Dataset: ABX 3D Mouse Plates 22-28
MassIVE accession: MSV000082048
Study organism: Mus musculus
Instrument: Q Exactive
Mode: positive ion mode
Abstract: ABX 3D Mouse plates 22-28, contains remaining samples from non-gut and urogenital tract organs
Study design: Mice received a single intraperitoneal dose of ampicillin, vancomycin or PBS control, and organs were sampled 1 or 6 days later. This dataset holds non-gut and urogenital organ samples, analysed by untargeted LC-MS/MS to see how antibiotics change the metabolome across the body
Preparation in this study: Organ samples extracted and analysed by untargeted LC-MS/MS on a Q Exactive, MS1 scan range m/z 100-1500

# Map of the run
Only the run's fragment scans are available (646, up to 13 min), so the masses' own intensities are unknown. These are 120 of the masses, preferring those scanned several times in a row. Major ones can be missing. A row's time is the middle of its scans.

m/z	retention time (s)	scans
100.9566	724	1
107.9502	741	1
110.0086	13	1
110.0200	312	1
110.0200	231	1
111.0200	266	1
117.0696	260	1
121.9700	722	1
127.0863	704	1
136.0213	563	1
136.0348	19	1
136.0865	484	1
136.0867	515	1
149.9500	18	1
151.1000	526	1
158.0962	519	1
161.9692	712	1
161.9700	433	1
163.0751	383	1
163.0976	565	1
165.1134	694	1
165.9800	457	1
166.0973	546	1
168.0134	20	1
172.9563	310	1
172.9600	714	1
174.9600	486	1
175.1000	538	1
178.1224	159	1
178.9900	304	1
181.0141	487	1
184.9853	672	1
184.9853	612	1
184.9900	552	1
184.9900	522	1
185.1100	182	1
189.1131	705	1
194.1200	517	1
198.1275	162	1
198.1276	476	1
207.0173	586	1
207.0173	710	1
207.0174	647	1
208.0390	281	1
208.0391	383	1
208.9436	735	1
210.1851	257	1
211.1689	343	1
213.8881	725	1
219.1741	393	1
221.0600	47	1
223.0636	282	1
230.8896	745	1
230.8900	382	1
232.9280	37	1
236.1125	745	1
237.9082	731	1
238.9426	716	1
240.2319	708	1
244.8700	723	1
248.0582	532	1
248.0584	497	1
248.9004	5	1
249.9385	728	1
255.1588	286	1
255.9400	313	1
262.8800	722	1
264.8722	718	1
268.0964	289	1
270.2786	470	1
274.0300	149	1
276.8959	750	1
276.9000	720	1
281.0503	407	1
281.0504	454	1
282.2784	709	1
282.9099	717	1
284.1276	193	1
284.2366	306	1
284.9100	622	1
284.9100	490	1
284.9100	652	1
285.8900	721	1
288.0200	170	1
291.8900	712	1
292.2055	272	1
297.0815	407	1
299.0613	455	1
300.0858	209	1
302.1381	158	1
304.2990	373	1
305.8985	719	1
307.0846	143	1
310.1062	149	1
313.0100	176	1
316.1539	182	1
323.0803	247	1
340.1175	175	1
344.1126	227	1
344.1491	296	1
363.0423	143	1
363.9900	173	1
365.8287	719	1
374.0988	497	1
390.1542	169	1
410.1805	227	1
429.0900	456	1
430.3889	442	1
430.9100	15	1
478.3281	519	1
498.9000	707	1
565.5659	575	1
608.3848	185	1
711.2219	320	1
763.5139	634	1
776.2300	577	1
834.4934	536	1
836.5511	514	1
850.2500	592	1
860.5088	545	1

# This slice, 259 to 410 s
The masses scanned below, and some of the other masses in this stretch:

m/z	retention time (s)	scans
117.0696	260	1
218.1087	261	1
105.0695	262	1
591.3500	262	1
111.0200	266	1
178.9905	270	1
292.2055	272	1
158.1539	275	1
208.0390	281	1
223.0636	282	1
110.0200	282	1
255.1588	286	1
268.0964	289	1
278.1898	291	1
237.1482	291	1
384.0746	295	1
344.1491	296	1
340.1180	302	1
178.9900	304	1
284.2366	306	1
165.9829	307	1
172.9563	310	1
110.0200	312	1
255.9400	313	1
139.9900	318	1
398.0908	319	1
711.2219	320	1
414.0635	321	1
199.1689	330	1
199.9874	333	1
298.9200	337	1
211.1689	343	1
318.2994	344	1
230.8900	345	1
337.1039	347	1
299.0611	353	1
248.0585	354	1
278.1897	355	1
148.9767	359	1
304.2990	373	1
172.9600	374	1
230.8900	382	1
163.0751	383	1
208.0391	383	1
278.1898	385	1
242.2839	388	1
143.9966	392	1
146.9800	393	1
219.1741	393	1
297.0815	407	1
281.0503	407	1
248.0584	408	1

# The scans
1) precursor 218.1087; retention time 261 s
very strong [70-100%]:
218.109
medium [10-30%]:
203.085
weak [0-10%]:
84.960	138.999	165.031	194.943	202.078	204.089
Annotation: Tentative formulas, best first: C12H13FN3+, score 0.42. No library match.

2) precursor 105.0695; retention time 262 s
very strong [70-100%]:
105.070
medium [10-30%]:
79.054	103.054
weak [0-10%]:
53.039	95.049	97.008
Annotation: Composition C8H9+; not identified further. (p = 1.00).
Peak assignments: 53.039 C4H5+ (C4H4 lost); 79.054 C6H7+ (C2H2 lost); 105.070 C8H9+ precursor

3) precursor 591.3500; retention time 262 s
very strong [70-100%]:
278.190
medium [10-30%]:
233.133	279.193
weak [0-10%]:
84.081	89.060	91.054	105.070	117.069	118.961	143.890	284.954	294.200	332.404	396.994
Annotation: Tentative formulas, best first: C29H55N2O6S2+, score 0.10. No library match.

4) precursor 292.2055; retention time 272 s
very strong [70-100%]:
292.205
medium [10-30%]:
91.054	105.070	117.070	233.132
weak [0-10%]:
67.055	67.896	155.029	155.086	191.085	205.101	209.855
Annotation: Composition C21H26N+; not identified further. (p = 1.00). Likely class: Dibenzocycloheptenes.
Peak assignments: 91.054 C7H7+; 105.070 C8H9+ (C13H17N lost); 117.070 C9H9+ (C12H17N lost); 155.086 C12H11+ (C9H15N lost); 191.085 C15H11+ (C6H15N lost); 205.101 C16H13+ (C5H13N lost); 233.132 C18H17+ (C3H9N lost); 292.205 C21H26N+ precursor

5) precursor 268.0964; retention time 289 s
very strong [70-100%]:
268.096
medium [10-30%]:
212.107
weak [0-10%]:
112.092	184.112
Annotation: Composition C16H14NO3+; not identified further. (p = 0.94). Likely class: Coumarins and derivatives.
Peak assignments: 184.112 C13H14N+ (C3O3 lost); 212.107 C14H14NO+ (C2O2 lost); 268.096 C16H14NO3+ precursor

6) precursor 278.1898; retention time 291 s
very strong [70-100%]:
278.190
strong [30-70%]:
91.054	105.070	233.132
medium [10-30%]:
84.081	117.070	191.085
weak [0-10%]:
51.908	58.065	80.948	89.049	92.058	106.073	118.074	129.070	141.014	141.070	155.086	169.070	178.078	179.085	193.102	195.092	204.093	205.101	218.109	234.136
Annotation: Amitriptyline, C20H23N, [M+H]+, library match (level 2). SMILES CN(C)CCC=C1c2ccccc2CCc2ccccc21.
Peak assignments: 58.065 C3H8N+ dimethyliminium; 84.081 C5H10N+ (C15H14 lost); 91.054 C7H7+ benzyl/tropylium; 105.070 C8H9+ (C12H15N lost); 117.070 C9H9+ (C11H15N lost); 129.070 C10H9+ (C10H15N lost); 155.086 C12H11+ (C8H13N lost); 179.085 C14H11+ (C6H13N lost); 191.085 C15H11+ (C5H13N lost); 193.102 C15H13+ (C5H11N lost); 205.101 C16H13+ (piece *C=C1c2ccccc2CCc2ccccc21); 218.109 C17H14+•; 233.132 C18H17+ (C2H7N lost); 278.190 C20H24N+ precursor

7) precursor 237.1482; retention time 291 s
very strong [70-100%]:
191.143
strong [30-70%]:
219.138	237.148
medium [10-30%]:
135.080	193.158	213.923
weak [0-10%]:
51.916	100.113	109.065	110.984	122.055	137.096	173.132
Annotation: C14H21O3+; most likely C14H20O3 as [M+H]+. No structure assigned. (p = 0.93).
Peak assignments: 109.065 C7H9O+ (C7H12O2 lost); 135.080 C9H11O+ (C5H10O2 lost); 137.096 C9H13O+ (C5H8O2 lost); 173.132 C13H17+ (CH2O2 + H2O lost); 191.143 C13H19O+ (CH2O2 lost); 193.158 C13H21O+ (CO2 lost); 219.138 C14H19O2+ (H2O lost); 237.148 C14H21O3+ precursor

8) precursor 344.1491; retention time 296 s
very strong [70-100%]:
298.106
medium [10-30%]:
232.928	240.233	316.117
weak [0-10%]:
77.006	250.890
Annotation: C19H22NO5+; most likely C19H21NO5 as [M+H]+. No structure assigned. (p = 0.83).
Peak assignments: 298.106 C17H16NO4+ (C2H6O lost); 316.117 C17H18NO5+ (C2H4 lost)

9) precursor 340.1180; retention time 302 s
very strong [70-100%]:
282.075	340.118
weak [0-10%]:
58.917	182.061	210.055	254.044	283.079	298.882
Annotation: Best ion formula, uncertain: C19H18NO5+. (p = 0.73).
Peak assignments: 210.055 C13H8NO2+ (C6H10O3 lost); 254.044 C14H8NO4+ (C5H10O lost); 282.075 C16H12NO4+ (C3H6O lost); 340.118 C19H18NO5+ precursor

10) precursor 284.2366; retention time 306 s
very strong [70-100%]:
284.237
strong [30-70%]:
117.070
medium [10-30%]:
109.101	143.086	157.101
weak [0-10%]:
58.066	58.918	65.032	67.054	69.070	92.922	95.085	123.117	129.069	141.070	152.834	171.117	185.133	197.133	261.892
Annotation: Composition C20H30N+; not identified further. (p = 1.00).
Peak assignments: 58.066 C3H8N+; 67.054 C5H7+; 69.070 C5H9+; 95.085 C7H11+ (C13H19N lost); 109.101 C8H13+ (C12H17N lost); 117.070 C9H9+ (C11H21N lost); 123.117 C9H15+ (C11H15N lost); 129.069 C10H9+ (C10H21N lost); 141.070 C11H9+ (C9H21N lost); 143.086 C11H11+ (C9H19N lost); 157.101 C12H13+ (C8H17N lost); 171.117 C13H15+ (C7H15N lost); 185.133 C14H17+ (C6H13N lost); 197.133 C15H17+ (C5H13N lost); 284.237 C20H30N+ precursor

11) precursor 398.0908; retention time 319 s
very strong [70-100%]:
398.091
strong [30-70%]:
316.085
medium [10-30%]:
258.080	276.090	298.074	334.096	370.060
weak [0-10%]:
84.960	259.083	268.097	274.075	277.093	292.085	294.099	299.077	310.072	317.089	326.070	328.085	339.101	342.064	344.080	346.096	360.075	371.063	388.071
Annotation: Precursor loses C2H4 to 370.060. Formula: undetermined. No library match.

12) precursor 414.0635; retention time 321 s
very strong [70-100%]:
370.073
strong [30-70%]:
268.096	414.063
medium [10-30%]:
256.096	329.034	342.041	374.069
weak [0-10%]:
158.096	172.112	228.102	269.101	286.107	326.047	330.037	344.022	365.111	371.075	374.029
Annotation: Precursor loses CO2 to 370.073. Tentative formulas, best first: C12H20N3O9S2+, score 0.13. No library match.

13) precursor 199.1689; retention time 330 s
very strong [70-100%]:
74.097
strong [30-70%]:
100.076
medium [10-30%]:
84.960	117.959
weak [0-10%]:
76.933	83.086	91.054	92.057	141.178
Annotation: C12H23O2+; most likely C12H22O2 as [M+H]+. No structure assigned. Some main peaks are unassigned, so the spectrum may be mixed.

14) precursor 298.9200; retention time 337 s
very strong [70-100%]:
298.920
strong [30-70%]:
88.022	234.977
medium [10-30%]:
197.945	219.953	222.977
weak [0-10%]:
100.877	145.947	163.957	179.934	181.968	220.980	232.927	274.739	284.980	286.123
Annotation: Likely inorganic or metal-containing ion. (p = 0.80)

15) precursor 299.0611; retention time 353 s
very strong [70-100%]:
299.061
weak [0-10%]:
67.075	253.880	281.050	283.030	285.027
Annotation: Likely metal adduct ion. This scan alone may not settle the call. (p = 0.73)

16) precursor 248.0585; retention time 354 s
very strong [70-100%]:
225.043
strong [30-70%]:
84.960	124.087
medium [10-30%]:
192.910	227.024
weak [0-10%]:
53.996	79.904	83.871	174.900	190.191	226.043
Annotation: Likely siloxane background ion. (p = 0.95)

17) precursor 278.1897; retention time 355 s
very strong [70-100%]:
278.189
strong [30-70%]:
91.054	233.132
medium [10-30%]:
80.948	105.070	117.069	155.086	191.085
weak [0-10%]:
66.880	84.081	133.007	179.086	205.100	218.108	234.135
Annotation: Composition C20H24N+; not identified further. (p = 1.00). Likely class: Dibenzocycloheptenes.
Peak assignments: 84.081 C5H10N+ (C15H14 lost); 91.054 C7H7+ (C13H17N lost); 105.070 C8H9+ (C12H15N lost); 117.069 C9H9+ (C11H15N lost); 155.086 C12H11+ (C8H13N lost); 179.086 C14H11+ (C6H13N lost); 191.085 C15H11+ (C5H13N lost); 233.132 C18H17+ (C2H7N lost); 278.189 C20H24N+ precursor

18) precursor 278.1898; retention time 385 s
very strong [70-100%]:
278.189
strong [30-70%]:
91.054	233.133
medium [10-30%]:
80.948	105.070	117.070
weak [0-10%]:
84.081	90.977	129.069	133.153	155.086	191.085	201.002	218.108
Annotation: Composition C20H24N+; not identified further. (p = 1.00).
Peak assignments: 84.081 C5H10N+ (C15H14 lost); 91.054 C7H7+ (C13H17N lost); 105.070 C8H9+ (C12H15N lost); 117.070 C9H9+ (C11H15N lost); 129.069 C10H9+ (C10H15N lost); 155.086 C12H11+ (C8H13N lost); 191.085 C15H11+ (C5H13N lost); 218.108 C17H14+•; 233.133 C18H17+ (C2H7N lost); 278.189 C20H24N+ precursor

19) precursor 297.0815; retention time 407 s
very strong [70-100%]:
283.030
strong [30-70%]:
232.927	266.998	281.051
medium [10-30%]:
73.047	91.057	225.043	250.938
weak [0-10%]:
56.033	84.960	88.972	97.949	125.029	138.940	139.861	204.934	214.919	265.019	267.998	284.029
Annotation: Likely metal adduct ion. (p = 0.72)

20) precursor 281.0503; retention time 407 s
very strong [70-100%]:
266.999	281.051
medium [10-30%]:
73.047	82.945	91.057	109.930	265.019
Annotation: Likely siloxane background ion. (p = 0.95)

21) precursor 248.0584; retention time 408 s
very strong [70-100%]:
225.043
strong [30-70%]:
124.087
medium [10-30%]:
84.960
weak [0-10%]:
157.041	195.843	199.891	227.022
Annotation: Likely siloxane background ion. (p = 0.95)

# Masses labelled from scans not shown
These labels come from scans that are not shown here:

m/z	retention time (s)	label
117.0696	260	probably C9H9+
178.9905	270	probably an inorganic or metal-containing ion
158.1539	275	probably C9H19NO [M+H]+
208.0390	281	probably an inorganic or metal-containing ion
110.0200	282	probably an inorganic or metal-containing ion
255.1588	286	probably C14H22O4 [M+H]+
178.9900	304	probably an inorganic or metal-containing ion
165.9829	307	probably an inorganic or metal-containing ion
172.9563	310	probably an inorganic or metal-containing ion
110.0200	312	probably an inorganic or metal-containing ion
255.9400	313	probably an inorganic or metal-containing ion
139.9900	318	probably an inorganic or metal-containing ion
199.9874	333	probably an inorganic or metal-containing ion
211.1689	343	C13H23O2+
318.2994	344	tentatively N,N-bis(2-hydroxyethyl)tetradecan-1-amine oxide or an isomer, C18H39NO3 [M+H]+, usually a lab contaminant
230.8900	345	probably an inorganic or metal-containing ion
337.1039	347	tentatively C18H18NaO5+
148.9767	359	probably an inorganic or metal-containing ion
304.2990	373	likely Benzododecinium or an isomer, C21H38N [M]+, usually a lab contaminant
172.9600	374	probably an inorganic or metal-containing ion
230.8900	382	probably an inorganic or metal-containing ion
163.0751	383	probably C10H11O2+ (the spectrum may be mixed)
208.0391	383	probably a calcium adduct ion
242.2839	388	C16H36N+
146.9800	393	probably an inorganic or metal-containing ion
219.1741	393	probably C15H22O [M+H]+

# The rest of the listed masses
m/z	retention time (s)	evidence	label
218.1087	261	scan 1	not assigned
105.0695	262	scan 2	C8H9+
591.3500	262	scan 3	not assigned
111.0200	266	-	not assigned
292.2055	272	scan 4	C21H26N+
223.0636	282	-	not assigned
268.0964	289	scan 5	C16H14NO3+
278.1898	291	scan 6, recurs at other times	putatively Amitriptyline, C20H23N [M+H]+ (perhaps background, or a peak's tail)
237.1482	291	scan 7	probably C14H20O3 [M+H]+
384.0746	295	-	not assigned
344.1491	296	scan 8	probably C19H21NO5 [M+H]+
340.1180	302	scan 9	tentatively C19H18NO5+
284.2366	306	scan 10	C20H30N+
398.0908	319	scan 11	not assigned
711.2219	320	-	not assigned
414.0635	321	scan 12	not assigned
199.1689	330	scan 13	probably C12H22O2 [M+H]+ (the spectrum may be mixed)
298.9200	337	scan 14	probably an inorganic or metal-containing ion
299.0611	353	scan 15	probably a metal adduct ion
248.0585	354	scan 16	probably a siloxane background ion
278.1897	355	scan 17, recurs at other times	C20H24N+ (perhaps background, or a peak's tail)
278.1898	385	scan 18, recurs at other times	C20H24N+ (perhaps background, or a peak's tail)
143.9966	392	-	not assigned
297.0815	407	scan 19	probably a metal adduct ion
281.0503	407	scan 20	probably a siloxane background ion
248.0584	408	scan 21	probably a siloxane background ion